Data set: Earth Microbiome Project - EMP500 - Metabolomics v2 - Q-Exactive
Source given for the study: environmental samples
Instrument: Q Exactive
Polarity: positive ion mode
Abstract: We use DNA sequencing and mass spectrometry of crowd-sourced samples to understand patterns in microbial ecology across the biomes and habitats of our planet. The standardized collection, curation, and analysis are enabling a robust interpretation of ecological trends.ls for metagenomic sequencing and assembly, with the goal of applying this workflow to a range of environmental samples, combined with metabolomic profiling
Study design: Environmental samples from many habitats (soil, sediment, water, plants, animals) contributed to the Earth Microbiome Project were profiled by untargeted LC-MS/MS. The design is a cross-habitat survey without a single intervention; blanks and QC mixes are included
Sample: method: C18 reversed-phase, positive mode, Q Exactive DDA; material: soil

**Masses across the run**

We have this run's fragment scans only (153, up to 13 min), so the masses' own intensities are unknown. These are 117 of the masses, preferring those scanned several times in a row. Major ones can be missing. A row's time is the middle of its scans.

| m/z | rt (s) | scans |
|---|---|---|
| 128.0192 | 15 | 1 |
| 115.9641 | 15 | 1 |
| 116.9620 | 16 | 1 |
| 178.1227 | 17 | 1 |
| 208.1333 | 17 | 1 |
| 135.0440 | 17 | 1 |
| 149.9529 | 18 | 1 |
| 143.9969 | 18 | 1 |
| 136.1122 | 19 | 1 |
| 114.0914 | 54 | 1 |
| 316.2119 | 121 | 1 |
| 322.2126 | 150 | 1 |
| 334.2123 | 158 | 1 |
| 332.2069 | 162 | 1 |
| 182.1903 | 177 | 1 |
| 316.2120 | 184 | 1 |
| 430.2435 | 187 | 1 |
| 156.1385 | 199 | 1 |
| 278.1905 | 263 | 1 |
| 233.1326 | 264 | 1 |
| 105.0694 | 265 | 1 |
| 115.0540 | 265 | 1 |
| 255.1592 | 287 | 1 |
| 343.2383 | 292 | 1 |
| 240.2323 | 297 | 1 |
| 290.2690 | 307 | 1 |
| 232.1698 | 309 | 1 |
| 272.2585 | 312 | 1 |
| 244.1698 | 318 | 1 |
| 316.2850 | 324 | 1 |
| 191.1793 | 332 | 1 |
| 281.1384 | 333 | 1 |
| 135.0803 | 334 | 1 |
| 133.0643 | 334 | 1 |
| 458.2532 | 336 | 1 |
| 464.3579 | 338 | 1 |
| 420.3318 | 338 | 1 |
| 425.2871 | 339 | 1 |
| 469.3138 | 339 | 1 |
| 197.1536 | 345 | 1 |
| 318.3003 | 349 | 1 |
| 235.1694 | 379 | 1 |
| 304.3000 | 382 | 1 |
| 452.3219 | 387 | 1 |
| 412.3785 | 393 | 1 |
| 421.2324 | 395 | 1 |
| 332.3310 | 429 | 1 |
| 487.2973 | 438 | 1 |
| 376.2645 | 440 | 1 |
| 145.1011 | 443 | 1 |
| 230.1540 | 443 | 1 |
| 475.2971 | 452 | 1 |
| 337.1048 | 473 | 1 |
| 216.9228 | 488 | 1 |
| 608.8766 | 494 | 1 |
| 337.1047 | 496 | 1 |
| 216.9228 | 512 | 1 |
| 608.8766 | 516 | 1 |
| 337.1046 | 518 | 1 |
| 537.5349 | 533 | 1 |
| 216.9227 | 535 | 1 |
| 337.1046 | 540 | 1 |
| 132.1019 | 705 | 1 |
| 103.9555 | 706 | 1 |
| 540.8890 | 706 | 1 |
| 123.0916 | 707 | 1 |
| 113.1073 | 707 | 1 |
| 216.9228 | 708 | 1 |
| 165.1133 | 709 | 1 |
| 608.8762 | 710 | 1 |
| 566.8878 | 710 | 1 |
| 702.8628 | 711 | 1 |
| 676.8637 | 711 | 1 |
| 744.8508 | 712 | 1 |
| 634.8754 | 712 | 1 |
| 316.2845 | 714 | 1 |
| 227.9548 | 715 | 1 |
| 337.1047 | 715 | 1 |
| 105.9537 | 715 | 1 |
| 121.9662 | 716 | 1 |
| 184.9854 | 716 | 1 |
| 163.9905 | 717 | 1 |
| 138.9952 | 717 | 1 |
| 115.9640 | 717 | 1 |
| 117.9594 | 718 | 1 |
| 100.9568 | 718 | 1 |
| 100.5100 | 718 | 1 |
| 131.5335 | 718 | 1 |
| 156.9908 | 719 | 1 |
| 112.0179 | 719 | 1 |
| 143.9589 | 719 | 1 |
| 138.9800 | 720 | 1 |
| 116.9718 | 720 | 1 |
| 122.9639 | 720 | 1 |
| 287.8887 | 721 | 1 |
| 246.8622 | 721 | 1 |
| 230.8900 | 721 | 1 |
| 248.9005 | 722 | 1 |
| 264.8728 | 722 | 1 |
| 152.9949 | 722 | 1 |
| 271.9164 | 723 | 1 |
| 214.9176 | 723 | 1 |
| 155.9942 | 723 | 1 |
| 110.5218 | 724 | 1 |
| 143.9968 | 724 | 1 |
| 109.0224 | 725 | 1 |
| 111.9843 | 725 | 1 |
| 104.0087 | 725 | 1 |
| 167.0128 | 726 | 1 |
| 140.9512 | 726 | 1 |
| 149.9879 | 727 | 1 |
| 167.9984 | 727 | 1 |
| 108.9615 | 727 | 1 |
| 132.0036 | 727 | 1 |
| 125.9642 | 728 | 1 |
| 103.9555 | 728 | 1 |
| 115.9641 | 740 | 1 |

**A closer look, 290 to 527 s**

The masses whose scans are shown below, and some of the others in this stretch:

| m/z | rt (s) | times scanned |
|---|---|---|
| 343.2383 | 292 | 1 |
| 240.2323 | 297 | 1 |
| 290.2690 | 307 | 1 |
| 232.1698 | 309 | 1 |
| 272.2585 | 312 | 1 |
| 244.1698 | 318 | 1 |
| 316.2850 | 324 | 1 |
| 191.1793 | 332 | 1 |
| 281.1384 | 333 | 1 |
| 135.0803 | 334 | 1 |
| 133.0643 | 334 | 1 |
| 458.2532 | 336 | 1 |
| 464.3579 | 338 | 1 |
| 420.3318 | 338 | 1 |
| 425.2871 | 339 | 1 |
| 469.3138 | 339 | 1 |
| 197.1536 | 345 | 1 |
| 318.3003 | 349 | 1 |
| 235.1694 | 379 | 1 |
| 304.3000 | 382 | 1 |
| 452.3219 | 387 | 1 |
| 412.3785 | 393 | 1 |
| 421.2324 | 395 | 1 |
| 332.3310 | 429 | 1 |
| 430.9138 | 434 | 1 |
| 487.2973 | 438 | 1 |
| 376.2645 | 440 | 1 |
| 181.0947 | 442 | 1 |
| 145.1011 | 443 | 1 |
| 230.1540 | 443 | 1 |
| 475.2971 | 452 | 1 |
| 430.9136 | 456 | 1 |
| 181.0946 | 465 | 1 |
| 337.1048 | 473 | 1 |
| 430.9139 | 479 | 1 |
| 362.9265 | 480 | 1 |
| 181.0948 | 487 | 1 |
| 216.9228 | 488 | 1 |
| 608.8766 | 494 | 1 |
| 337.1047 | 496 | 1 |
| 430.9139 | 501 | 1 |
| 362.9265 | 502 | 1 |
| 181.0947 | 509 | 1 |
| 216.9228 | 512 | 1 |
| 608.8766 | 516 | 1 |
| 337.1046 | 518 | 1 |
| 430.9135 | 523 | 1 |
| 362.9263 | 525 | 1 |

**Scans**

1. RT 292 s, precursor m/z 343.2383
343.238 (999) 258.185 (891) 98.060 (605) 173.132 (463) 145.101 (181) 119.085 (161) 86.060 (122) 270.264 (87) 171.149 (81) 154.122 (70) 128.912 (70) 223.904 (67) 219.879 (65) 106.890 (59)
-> Tentative formulas, best first: C21H31N2O2+, score 0.84. The first would be C21H30N2O2 as [M+H]+.

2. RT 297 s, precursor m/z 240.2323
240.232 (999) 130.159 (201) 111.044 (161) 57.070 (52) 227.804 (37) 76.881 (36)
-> Assigned product ions: 130.159 C8H20N+, 57.070 C4H9+. C15H30NO+; most likely C15H29NO as [M+H]+. No structure assigned.
Possible structures for C15H29NO [M+H]+ (probability): 2-[ethyl(2-ethylbutyl)amino]cycloheptan-1-one, CCC(CC)CN(CC)C1CCCCCC1=O: 0.10; N,N-dibutyl-2-cyclopentylacetamide, CCCCN(CCCC)C(=O)CC1CCCC1: 0.06; 2-cyclopentyl-N-(3-methyl-2-propan-2-ylbutyl)acetamide, CC(C)C(CNC(=O)CC1CCCC1)C(C)C: 0.04; N,N-di(butan-2-yl)-2-cyclopentylacetamide, CCC(C)N(C(=O)CC1CCCC1)C(C)CC: 0.03; other: 0.77

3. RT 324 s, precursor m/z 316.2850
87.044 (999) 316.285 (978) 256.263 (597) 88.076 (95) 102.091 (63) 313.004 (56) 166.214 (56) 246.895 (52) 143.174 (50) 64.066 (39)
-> Losses from the precursor: C2H4O2 to 256.263. Fragment formulas: 256.263 C16H34NO+, 102.091 C5H12NO+, 88.076 C4H10NO+, 87.044 C4H7O2+. Tentatively 2-[dodecyl(2-hydroxyethyl)amino]ethyl acetate, CCCCCCCCCCCCN(CCO)CCOC(C)=O or a related isomer (C18H37NO3, [M+H]+).
Possible structures for C18H37NO3 [M+H]+ (probability): 2-[dodecyl(2-hydroxyethyl)amino]ethyl acetate, CCCCCCCCCCCCN(CCO)CCOC(C)=O: 0.35; other: 0.65

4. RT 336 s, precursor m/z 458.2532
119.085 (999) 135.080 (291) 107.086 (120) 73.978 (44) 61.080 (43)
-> Tentative formulas, best first: C26H36NO6+, score 0.68. Under C26H36NO6+: peaks explained: 135.080 C9H11O+, 119.085 C9H11+.

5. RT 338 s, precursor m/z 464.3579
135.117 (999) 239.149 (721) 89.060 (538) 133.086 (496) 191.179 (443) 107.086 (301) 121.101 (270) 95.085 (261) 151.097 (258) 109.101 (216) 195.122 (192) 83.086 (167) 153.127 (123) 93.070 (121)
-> Tentative formulas, best first: C24H50NO7+, score 0.76. The first would be C24H46O7 as [M+NH4]+. Under C24H50NO7+: fragments: 239.149 C10H23O6+, 135.117 C10H15+.

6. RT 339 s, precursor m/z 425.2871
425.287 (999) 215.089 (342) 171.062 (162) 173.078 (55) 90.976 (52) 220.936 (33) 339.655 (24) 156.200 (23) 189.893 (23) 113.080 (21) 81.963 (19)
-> Assigned product ions: 215.089 C8H16NaO5+, 173.078 C6H14NaO4+, 171.062 C6H12NaO4+. Tentative composition C22H42NaO6+.

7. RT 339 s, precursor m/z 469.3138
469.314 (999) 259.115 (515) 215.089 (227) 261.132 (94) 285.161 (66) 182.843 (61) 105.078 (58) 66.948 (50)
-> Tentative formulas, best first: C24H46NaO7+, score 0.18.

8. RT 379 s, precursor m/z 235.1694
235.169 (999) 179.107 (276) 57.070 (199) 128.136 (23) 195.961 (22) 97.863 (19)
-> Losses from the precursor: C4H8 to 179.107. Fragments: 179.107 C11H15O2+, 57.070 C4H9+. C15H23O2+; most likely C15H22O2 as [M+H]+. No structure assigned.
Possible structures for C15H22O2 [M+H]+ (probability): 3,5-Ditert-butyl-4-hydroxybenzaldehyde, CC(C)(C)c1cc(C=O)cc(C(C)(C)C)c1O: 0.39; 3,5-Di-tert-butylsalicylaldehyde, CC(C)(C)c1cc(C=O)c(O)c(C(C)(C)C)c1: 0.09; other: 0.52

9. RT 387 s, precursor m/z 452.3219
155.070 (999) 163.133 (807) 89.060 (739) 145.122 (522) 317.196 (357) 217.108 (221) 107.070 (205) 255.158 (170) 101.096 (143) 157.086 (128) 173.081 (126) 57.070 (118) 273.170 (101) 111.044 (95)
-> Assigned product ions: 163.133 C8H19O3+, 155.070 C8H11O3+, 145.122 C8H17O2+, 89.060 C4H9O2+. [M+NH4]+ of C22H42O8, probably Bis[2-(2-butoxyethoxy)ethyl] hexandioate, CCCCOCCOCCOC(=O)CCCCC(=O)OCCOCCOCCCC.
Possible structures for C22H42O8 [M+NH4]+ (probability): Bis[2-(2-butoxyethoxy)ethyl] hexandioate, CCCCOCCOCCOC(=O)CCCCC(=O)OCCOCCOCCCC: 0.71; bis[2-(2-butoxyethoxy)ethyl] 2-propylpropanedioate, CCCCOCCOCCOC(=O)C(CCC)C(=O)OCCOCCOCCCC: 0.03; other: 0.26

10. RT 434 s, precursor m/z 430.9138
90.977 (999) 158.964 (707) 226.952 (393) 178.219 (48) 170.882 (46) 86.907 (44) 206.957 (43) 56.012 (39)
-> Reads as salt cluster ion.

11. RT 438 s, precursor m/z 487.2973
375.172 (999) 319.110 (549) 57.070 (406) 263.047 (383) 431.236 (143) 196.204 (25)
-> Assigned product ions: 375.172 C21H28O4P+, 319.110 C17H20O4P+, 57.070 C4H9+. [M+H]+ of C29H43O4P; best candidate, uncertain: CC(C)(C)c1cc2c(c(C(C)(C)C)c1)OP(=O)(O)Oc1c(cc(C(C)(C)C)cc1C(C)(C)C)C2. Class: Organic phosphoric acids and derivatives.
Possible structures for C29H43O4P [M+H]+ (probability): CC(C)(C)c1cc2c(c(C(C)(C)C)c1)OP(=O)(O)Oc1c(cc(C(C)(C)C)cc1C(C)(C)C)C2: 0.53; CC(C)(C)c1ccc2c(C(C)(C)C)c1Cc1c(C(C)(C)C)ccc(c1C(C)(C)C)OP(=O)(O)O2: 0.04; COP1(=O)Oc2c(cc(C(C)(C)C)cc2C(C)(C)C)-c2cc(C(C)(C)C)cc(C(C)(C)C)c2O1: 0.04; CC(C)(C)c1cc2c(c(C(C)(C)C)c1)Cc1c(cc(C(C)(C)C)cc1C(C)(C)C)OP(=O)(O)O2: 0.04; other: 0.35

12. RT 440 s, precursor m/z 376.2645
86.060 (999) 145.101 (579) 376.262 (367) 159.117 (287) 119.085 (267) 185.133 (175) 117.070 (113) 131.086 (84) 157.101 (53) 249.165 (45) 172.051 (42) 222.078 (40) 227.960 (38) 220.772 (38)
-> Assigned ions: 185.133 C14H17+, 159.117 C12H15+, 145.101 C11H13+, 119.085 C9H11+, 117.070 C9H9+, 86.060 C4H8NO+. Tentative composition C26H34NO+.

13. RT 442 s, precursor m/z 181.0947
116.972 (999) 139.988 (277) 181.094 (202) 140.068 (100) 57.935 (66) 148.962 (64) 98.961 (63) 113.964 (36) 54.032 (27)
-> Tentative composition C7H14N2NaO2+. Some main peaks are unassigned, so the spectrum may be mixed.

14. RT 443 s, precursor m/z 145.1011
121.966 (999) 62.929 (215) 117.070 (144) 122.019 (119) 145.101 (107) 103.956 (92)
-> Losses from the precursor: C2H4 to 117.070. The ion is C11H13+. This scan alone may not settle the call. Some main peaks are unassigned, so the spectrum may be mixed.

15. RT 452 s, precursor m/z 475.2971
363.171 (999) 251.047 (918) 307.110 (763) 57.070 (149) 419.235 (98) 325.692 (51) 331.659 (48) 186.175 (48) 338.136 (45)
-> Assigned ions: 363.171 C20H28O4P+, 307.110 C16H20O4P+, 251.047 C12H12O4P+. [M+H]+ of C28H43O4P; best candidate, uncertain: bis(2,4-ditert-butylphenyl) hydrogen phosphate, CC(C)(C)c1ccc(OP(=O)(O)Oc2ccc(C(C)(C)C)cc2C(C)(C)C)c(C(C)(C)C)c1. Class: Organic phosphoric acids and derivatives.
Possible structures for C28H43O4P [M+H]+ (probability): bis(2,4-ditert-butylphenyl) hydrogen phosphate, CC(C)(C)c1ccc(OP(=O)(O)Oc2ccc(C(C)(C)C)cc2C(C)(C)C)c(C(C)(C)C)c1: 0.58; other: 0.42

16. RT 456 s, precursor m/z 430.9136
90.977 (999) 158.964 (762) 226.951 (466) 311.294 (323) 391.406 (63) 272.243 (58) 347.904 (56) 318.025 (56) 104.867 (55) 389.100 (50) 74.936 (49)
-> Reads as salt cluster ion.

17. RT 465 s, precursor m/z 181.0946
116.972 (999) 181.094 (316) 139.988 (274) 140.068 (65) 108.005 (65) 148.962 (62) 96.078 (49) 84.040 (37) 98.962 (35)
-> Fragment formulas: 140.068 C5H11NNaO2+, 108.005 C3H3NNaO2+, 96.078 C4H11NNa+. Tentative composition C7H14N2NaO2+. Some main peaks are unassigned, so the spectrum may be mixed.

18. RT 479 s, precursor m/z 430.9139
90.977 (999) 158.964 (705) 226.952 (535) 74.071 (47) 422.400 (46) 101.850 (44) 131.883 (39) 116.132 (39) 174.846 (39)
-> Reads as salt cluster ion.

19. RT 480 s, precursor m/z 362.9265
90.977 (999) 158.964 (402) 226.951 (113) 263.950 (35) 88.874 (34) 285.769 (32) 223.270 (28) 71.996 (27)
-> Reads as salt cluster ion.

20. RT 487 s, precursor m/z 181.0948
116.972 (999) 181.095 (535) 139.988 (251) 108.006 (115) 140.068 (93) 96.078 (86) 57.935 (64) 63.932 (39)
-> Peaks explained: 140.068 C5H11NNaO2+, 108.006 C3H3NNaO2+. Tentative composition C7H14N2NaO2+. Some main peaks are unassigned, so the spectrum may be mixed.

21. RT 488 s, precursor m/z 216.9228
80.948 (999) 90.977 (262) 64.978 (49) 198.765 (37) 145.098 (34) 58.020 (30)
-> Reads as inorganic or metal-containing ion.

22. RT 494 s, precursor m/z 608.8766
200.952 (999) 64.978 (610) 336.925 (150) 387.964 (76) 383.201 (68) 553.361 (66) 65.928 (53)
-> Reads as inorganic or metal-containing ion.

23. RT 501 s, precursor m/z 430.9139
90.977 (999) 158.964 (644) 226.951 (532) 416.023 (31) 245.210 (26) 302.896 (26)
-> Reads as salt cluster ion.

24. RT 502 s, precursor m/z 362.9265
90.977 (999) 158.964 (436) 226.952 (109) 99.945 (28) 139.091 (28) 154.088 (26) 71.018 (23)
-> Reads as salt cluster ion.

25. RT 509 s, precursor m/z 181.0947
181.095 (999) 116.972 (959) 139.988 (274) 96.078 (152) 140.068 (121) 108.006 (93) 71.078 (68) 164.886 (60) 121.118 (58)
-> Fragment formulas: 140.068 C5H11NNaO2+, 108.006 C3H3NNaO2+, 96.078 C4H11NNa+. Tentative composition C7H14N2NaO2+.

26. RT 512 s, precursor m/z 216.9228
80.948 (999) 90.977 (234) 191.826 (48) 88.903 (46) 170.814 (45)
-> Reads as inorganic or metal-containing ion.

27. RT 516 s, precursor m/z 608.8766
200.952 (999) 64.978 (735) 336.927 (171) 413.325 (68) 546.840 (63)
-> Reads as inorganic or metal-containing ion.

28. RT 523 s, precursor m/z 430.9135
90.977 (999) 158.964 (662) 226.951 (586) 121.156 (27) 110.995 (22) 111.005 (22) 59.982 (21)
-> Reads as salt cluster ion.

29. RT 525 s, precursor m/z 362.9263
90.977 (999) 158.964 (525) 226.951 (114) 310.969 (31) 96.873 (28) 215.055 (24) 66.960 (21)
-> Reads as salt cluster ion.

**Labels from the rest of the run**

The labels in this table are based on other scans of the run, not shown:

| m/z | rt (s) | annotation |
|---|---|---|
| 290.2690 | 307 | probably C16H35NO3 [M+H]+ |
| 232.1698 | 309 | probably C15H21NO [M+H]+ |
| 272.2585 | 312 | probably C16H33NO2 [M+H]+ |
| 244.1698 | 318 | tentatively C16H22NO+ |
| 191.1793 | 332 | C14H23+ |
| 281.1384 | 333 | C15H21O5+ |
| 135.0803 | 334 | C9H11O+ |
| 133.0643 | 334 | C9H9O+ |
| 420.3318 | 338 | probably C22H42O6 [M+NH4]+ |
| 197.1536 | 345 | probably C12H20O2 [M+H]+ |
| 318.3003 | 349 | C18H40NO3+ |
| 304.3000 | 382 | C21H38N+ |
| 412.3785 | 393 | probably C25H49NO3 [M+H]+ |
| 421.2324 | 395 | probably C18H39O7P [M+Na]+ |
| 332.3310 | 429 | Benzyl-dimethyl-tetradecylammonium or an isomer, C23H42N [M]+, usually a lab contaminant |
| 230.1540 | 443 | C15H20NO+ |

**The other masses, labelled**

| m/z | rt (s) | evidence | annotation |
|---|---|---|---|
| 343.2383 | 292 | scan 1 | no label |
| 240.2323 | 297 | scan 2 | probably C15H29NO [M+H]+ |
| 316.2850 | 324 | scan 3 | tentatively 2-[dodecyl(2-hydroxyethyl)amino]ethyl acetate or an isomer, C18H37NO3 [M+H]+, usually a lab contaminant |
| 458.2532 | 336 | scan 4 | no label |
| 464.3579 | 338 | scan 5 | no label |
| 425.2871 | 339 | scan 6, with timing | probably [M+Na]+ of the molecule that gives 420.3318 (C22H42O6) |
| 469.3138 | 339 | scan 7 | no label |
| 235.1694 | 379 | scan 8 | probably C15H22O2 [M+H]+ |
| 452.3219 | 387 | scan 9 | likely Bis[2-(2-butoxyethoxy)ethyl] hexandioate, C22H42O8 [M+NH4]+, usually a lab contaminant |
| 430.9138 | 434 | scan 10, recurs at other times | probably a salt cluster ion (perhaps background, or a peak's tail) |
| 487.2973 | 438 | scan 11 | tentatively CC(C)(C)c1cc2c(c(C(C)(C)C)c1)OP(=O)(O)Oc1c(cc(C(C)(C)C)cc1C(C)(C)C)C2, C29H43O4P [M+H]+, usually a lab contaminant |
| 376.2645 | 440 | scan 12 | tentatively C26H34NO+ |
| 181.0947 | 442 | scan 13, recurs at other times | tentatively C7H14N2NaO2+ (the spectrum may be mixed) (perhaps background, or a peak's tail) |
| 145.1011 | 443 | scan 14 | probably C11H13+ (the spectrum may be mixed) |
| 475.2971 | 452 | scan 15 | tentatively bis(2,4-ditert-butylphenyl) hydrogen phosphate, C28H43O4P [M+H]+, usually a lab contaminant |
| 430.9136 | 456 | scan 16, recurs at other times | probably a salt cluster ion (perhaps background, or a peak's tail) |
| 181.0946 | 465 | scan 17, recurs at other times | tentatively C7H14N2NaO2+ (the spectrum may be mixed) (perhaps background, or a peak's tail) |
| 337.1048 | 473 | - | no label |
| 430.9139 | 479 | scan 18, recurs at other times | probably a salt cluster ion (perhaps background, or a peak's tail) |
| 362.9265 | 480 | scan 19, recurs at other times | probably a salt cluster ion (perhaps background, or a peak's tail) |
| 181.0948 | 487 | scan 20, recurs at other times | tentatively C7H14N2NaO2+ (the spectrum may be mixed) (perhaps background, or a peak's tail) |
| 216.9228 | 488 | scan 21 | probably an inorganic or metal-containing ion |
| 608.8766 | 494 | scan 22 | probably an inorganic or metal-containing ion |
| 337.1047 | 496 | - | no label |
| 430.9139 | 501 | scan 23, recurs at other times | probably a salt cluster ion (perhaps background, or a peak's tail) |
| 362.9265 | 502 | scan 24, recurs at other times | probably a salt cluster ion (perhaps background, or a peak's tail) |
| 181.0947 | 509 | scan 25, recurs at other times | tentatively C7H14N2NaO2+ (perhaps background, or a peak's tail) |
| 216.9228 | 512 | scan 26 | probably an inorganic or metal-containing ion |
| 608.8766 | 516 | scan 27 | probably an inorganic or metal-containing ion |
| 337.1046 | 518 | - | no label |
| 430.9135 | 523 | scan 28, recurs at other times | probably a salt cluster ion (perhaps background, or a peak's tail) |
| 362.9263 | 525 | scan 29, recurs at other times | probably a salt cluster ion (perhaps background, or a peak's tail) |

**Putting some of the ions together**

- At 338 s, 2 masses probably come from one molecule, C22H42O6: 420.3318 [M+NH4]+ and 425.2871 [M+Na]+.